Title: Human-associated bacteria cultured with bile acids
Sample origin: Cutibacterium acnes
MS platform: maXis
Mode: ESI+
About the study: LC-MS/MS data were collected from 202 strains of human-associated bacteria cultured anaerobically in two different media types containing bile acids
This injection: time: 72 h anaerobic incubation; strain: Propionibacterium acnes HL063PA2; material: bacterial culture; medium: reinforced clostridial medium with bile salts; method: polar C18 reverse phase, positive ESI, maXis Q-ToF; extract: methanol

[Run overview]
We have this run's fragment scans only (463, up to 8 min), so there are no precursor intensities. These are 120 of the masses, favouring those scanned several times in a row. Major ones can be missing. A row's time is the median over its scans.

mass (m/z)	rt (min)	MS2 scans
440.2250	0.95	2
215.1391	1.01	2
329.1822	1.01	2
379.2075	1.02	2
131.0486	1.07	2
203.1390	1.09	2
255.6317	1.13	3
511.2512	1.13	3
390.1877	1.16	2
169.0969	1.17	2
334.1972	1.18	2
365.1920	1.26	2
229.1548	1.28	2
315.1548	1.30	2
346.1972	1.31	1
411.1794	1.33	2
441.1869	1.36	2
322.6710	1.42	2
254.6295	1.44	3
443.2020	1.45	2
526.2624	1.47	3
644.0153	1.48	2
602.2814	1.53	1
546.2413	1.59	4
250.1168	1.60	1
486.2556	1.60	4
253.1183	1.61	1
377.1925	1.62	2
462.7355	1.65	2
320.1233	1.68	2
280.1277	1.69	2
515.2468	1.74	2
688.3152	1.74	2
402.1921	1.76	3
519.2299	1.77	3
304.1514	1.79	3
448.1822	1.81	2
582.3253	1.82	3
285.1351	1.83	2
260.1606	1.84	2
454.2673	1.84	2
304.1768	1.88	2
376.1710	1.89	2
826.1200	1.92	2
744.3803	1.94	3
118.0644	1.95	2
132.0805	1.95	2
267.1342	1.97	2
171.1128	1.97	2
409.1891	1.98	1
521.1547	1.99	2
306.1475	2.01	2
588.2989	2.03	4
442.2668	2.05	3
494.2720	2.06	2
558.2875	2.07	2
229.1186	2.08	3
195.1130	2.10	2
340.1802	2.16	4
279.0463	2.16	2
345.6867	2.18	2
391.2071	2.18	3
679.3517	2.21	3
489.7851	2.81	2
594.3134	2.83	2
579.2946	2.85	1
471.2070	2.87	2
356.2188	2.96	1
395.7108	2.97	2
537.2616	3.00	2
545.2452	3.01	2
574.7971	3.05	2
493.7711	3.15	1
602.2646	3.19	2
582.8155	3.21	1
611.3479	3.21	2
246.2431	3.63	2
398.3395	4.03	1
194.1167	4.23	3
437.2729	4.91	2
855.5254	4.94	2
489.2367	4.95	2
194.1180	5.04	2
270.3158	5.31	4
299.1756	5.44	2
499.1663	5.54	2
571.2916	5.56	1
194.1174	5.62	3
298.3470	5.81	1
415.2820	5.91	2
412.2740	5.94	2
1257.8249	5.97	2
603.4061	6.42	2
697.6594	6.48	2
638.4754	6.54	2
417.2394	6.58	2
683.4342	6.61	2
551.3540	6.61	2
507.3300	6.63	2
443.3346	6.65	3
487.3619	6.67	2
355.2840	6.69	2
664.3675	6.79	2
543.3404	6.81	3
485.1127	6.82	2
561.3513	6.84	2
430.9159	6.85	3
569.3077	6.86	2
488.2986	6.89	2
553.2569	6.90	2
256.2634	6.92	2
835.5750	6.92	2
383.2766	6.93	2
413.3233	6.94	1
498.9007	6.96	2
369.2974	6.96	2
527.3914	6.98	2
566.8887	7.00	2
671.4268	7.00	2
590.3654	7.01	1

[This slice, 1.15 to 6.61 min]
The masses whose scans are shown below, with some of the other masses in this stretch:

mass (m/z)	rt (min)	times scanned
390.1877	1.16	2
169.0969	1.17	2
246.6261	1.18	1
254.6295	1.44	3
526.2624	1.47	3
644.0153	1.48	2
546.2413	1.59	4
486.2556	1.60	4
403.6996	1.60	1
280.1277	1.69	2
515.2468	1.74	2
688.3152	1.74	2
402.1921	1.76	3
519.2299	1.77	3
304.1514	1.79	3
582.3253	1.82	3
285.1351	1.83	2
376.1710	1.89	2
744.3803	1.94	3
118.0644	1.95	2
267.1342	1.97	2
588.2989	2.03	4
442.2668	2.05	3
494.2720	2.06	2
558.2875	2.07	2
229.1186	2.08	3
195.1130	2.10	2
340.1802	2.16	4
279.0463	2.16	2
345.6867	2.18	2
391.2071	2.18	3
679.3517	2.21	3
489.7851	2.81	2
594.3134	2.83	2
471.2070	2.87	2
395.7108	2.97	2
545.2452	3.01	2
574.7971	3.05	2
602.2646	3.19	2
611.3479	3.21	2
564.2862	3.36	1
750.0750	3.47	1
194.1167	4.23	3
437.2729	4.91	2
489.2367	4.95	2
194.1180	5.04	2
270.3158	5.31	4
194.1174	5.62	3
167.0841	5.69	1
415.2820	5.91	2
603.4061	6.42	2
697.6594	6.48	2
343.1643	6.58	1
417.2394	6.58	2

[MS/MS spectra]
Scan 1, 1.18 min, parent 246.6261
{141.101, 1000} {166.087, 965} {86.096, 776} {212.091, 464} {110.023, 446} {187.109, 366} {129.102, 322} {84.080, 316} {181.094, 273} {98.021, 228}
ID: No confident formula. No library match.

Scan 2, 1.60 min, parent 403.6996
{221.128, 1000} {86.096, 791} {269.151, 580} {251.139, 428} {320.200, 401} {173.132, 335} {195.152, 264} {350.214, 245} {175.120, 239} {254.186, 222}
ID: By mass alone: 173.132 C13H17+, 86.096 C5H12N+. No confident formula. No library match.

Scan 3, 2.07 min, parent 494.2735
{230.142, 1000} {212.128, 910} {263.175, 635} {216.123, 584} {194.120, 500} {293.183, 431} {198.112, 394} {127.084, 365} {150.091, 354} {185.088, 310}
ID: No confident formula. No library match.

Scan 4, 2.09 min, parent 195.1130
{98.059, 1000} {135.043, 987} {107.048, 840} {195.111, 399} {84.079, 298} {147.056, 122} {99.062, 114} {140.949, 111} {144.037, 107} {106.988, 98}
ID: Ion formula C10H15N2O2+; adduct and structure open. This scan alone may not settle the call.
Peaks: 98.059 C5H8NO+ | 107.048 C7H7O+ | 135.043 C8H7O2+ | 195.111 C10H15N2O2+ (precursor)

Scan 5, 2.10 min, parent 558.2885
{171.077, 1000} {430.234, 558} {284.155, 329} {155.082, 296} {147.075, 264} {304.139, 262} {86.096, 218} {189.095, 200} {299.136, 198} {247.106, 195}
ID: Ion C23H40N7O9+, likely [M+H]+ of C23H39N7O9; structure open. This scan alone may not settle the call.
Peaks: 86.096 C5H12N+ | 155.082 C7H11N2O2+ | 171.077 C7H11N2O3+ | 284.155 C8H22N5O6+ | 430.234 C21H30N6O4+•

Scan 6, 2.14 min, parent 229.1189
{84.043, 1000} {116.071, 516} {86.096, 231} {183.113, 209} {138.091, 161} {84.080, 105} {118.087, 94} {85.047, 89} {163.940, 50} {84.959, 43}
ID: Ion C10H17N2O4+, likely [M+H]+ of C10H16N2O4; structure open.
Peaks: 84.043 C4H6NO+ | 84.080 C5H10N+ | 86.096 C5H12N+ | 116.071 C5H10NO2+ | 118.087 C5H12NO2+ | 138.091 C8H12NO+ | 183.113 C9H15N2O2+

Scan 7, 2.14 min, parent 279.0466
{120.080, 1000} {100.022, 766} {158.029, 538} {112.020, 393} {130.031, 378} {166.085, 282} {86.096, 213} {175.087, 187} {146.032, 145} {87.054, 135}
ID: By mass alone: 87.054 C3H7N2O+. No confident formula. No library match.

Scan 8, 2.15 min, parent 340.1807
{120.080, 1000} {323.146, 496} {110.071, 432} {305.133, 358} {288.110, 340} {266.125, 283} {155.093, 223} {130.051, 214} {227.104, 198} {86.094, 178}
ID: By mass alone: 120.080 C8H10N+. No confident formula. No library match.

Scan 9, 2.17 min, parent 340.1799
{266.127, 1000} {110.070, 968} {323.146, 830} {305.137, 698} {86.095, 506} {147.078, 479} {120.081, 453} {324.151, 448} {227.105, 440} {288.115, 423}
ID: By mass alone: 120.081 C8H10N+, 110.070 C5H8N3+, 86.095 C5H12N+. No confident formula. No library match.

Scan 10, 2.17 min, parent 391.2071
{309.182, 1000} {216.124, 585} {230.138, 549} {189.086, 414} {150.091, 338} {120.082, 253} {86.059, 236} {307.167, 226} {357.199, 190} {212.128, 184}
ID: Ion C17H31N2O8+, likely [M+H]+ of C17H30N2O8; structure open. This scan alone may not settle the call.
Peaks: 86.059 C4H8NO+ | 150.091 C9H12NO+ | 189.086 C7H13N2O4+ | 212.128 C11H18NO3+ | 216.124 C10H18NO4+ | 230.138 C11H20NO4+ | 307.167 C16H23N2O4+ | 309.182 C16H25N2O4+

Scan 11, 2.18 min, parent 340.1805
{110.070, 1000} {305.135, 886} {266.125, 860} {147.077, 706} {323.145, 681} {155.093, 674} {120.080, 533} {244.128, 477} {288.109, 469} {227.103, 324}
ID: By mass alone: 120.080 C8H10N+. No confident formula. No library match.

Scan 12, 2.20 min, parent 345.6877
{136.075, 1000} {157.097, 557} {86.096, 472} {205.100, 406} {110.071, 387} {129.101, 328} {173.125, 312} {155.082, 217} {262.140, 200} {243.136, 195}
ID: By mass alone: 86.096 C5H12N+. No confident formula. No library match.

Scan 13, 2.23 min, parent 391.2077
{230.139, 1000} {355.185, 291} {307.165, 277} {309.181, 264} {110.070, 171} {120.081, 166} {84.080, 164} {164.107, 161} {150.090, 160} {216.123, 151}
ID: Ion C17H31N2O8+, likely [M+H]+ of C17H30N2O8; structure open. This scan alone may not settle the call.
Peaks: 84.080 C5H10N+ | 120.081 C8H10N+ | 150.090 C9H12NO+ | 164.107 C10H14NO+ | 216.123 C10H18NO4+ | 230.139 C11H20NO4+ | 307.165 C16H23N2O4+ | 309.181 C16H25N2O4+ | 355.185 C17H27N2O6+
Candidates for C17H30N2O8 [M+H]+, with the chance of each: CC(C)CC(NCC(=O)C(O)C(O)C(O)CO)C(=O)N1CCCC1C(=O)O (in silico) 0.16 | not listed 0.84

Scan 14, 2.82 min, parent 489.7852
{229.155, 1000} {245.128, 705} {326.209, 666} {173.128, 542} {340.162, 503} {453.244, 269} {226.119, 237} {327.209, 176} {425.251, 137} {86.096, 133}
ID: By mass alone: 86.096 C5H12N+. No confident formula. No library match.

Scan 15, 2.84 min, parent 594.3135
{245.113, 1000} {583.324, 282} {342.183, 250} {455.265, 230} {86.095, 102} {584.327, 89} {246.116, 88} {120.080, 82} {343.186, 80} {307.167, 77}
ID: By mass alone: 120.080 C8H10N+. No confident formula. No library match.

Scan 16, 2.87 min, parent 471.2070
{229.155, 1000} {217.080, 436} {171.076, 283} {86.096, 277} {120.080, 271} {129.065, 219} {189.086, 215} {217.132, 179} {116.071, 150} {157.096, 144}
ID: By mass alone: 171.076 C7H11N2O3+, 129.065 C5H9N2O2+, 120.080 C8H10N+, 116.071 C5H10NO2+, 86.096 C5H12N+. No confident formula. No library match.

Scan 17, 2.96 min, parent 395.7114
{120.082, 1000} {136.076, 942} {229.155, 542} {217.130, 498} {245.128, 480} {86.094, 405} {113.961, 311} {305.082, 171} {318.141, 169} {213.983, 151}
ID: By mass alone: 136.076 C8H10NO+, 120.082 C8H10N+. No confident formula. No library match.

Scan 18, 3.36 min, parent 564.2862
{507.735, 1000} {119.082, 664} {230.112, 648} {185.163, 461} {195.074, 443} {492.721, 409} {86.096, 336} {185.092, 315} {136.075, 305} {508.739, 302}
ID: By mass alone: 86.096 C5H12N+. No confident formula. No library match.

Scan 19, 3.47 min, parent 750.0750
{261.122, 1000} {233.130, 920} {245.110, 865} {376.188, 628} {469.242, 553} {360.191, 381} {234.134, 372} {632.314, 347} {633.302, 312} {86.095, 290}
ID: No confident formula. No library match.

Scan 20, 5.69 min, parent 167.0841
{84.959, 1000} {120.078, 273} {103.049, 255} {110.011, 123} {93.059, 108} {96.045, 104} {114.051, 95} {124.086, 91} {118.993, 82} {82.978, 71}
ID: No confident formula. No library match.

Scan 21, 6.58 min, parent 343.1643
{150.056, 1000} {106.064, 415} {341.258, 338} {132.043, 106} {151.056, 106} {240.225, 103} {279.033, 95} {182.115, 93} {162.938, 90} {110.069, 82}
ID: Ion formula probably C19H23N2O4+. This scan alone may not settle the call.

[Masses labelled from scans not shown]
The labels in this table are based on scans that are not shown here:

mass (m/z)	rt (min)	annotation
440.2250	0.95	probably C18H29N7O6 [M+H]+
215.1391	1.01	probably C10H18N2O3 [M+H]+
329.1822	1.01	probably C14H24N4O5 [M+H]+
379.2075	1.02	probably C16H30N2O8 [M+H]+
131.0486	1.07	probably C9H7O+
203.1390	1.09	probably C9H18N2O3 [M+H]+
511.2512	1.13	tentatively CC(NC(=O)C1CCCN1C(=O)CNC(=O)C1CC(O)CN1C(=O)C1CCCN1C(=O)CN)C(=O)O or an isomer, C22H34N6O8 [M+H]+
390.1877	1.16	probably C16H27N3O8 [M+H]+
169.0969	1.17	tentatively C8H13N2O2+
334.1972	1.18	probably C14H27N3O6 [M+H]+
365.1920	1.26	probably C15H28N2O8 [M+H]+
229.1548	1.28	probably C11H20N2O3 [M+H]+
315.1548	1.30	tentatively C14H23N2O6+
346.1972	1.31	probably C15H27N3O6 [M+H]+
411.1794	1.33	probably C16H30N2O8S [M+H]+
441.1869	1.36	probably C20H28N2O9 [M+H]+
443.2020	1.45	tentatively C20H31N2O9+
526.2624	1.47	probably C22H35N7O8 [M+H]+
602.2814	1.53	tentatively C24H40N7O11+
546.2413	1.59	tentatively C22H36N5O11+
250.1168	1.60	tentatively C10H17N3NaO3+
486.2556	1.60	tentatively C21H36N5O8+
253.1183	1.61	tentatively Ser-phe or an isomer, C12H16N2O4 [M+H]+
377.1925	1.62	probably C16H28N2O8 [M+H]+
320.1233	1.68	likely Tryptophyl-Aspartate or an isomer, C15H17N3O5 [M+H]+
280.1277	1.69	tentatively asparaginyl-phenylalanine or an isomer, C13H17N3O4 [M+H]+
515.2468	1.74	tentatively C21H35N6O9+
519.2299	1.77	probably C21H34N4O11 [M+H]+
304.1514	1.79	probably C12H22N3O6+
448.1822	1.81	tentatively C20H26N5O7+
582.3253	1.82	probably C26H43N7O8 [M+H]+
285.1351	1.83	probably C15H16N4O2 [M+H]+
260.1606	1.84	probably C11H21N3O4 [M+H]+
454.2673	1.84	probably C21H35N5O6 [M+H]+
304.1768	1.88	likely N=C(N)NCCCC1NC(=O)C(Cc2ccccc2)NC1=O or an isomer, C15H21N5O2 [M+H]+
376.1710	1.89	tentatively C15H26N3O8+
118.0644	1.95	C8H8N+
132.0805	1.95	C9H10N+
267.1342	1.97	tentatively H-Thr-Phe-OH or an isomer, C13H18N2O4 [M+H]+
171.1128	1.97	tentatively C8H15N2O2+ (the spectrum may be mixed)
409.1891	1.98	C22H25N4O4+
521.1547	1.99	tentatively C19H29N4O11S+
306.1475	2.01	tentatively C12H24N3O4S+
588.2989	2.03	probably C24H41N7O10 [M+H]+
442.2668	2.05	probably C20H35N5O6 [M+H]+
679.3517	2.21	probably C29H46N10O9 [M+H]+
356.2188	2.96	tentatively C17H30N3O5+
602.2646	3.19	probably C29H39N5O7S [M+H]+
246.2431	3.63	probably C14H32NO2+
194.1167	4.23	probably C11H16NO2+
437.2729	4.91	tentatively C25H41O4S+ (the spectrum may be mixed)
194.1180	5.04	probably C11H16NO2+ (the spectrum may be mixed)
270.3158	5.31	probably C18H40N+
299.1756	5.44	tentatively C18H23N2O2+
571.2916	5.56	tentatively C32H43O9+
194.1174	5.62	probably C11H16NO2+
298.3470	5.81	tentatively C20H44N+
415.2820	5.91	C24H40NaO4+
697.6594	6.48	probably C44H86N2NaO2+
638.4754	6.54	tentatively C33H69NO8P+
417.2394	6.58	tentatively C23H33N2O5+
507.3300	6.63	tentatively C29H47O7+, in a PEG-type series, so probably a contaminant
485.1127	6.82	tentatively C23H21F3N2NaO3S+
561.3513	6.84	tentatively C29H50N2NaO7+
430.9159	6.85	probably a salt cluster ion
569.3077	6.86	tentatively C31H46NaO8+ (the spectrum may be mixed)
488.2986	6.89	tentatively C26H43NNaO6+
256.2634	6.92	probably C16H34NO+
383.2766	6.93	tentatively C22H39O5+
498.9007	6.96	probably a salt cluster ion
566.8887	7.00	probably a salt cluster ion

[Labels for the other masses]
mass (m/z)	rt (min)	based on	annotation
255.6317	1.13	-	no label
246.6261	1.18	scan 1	no label
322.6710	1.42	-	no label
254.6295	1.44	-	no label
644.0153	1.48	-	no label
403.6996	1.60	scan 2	no label
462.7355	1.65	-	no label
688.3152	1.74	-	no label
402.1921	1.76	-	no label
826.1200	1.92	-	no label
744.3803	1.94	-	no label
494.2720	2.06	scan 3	no label
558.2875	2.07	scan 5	probably C23H39N7O9 [M+H]+
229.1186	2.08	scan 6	probably C10H16N2O4 [M+H]+
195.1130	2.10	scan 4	probably C10H15N2O2+
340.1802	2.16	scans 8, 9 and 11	no label
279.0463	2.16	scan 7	no label
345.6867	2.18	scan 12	no label
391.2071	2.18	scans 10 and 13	probably C17H30N2O8 [M+H]+
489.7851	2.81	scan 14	no label
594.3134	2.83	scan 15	no label
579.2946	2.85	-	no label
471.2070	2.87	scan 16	no label
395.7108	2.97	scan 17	no label
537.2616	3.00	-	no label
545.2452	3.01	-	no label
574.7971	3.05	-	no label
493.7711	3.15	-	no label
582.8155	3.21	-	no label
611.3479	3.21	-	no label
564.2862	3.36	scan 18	no label
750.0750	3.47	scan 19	no label
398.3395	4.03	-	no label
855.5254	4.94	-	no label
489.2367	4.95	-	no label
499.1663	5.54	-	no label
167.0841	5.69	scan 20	no label
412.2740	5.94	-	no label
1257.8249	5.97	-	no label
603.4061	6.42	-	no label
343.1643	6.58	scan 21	tentatively C19H23N2O4+
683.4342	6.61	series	probably a PEG-type polymer or detergent, one of a series with steps of C2H4O
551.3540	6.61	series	probably a PEG-type polymer or detergent, one of a series with steps of C2H4O
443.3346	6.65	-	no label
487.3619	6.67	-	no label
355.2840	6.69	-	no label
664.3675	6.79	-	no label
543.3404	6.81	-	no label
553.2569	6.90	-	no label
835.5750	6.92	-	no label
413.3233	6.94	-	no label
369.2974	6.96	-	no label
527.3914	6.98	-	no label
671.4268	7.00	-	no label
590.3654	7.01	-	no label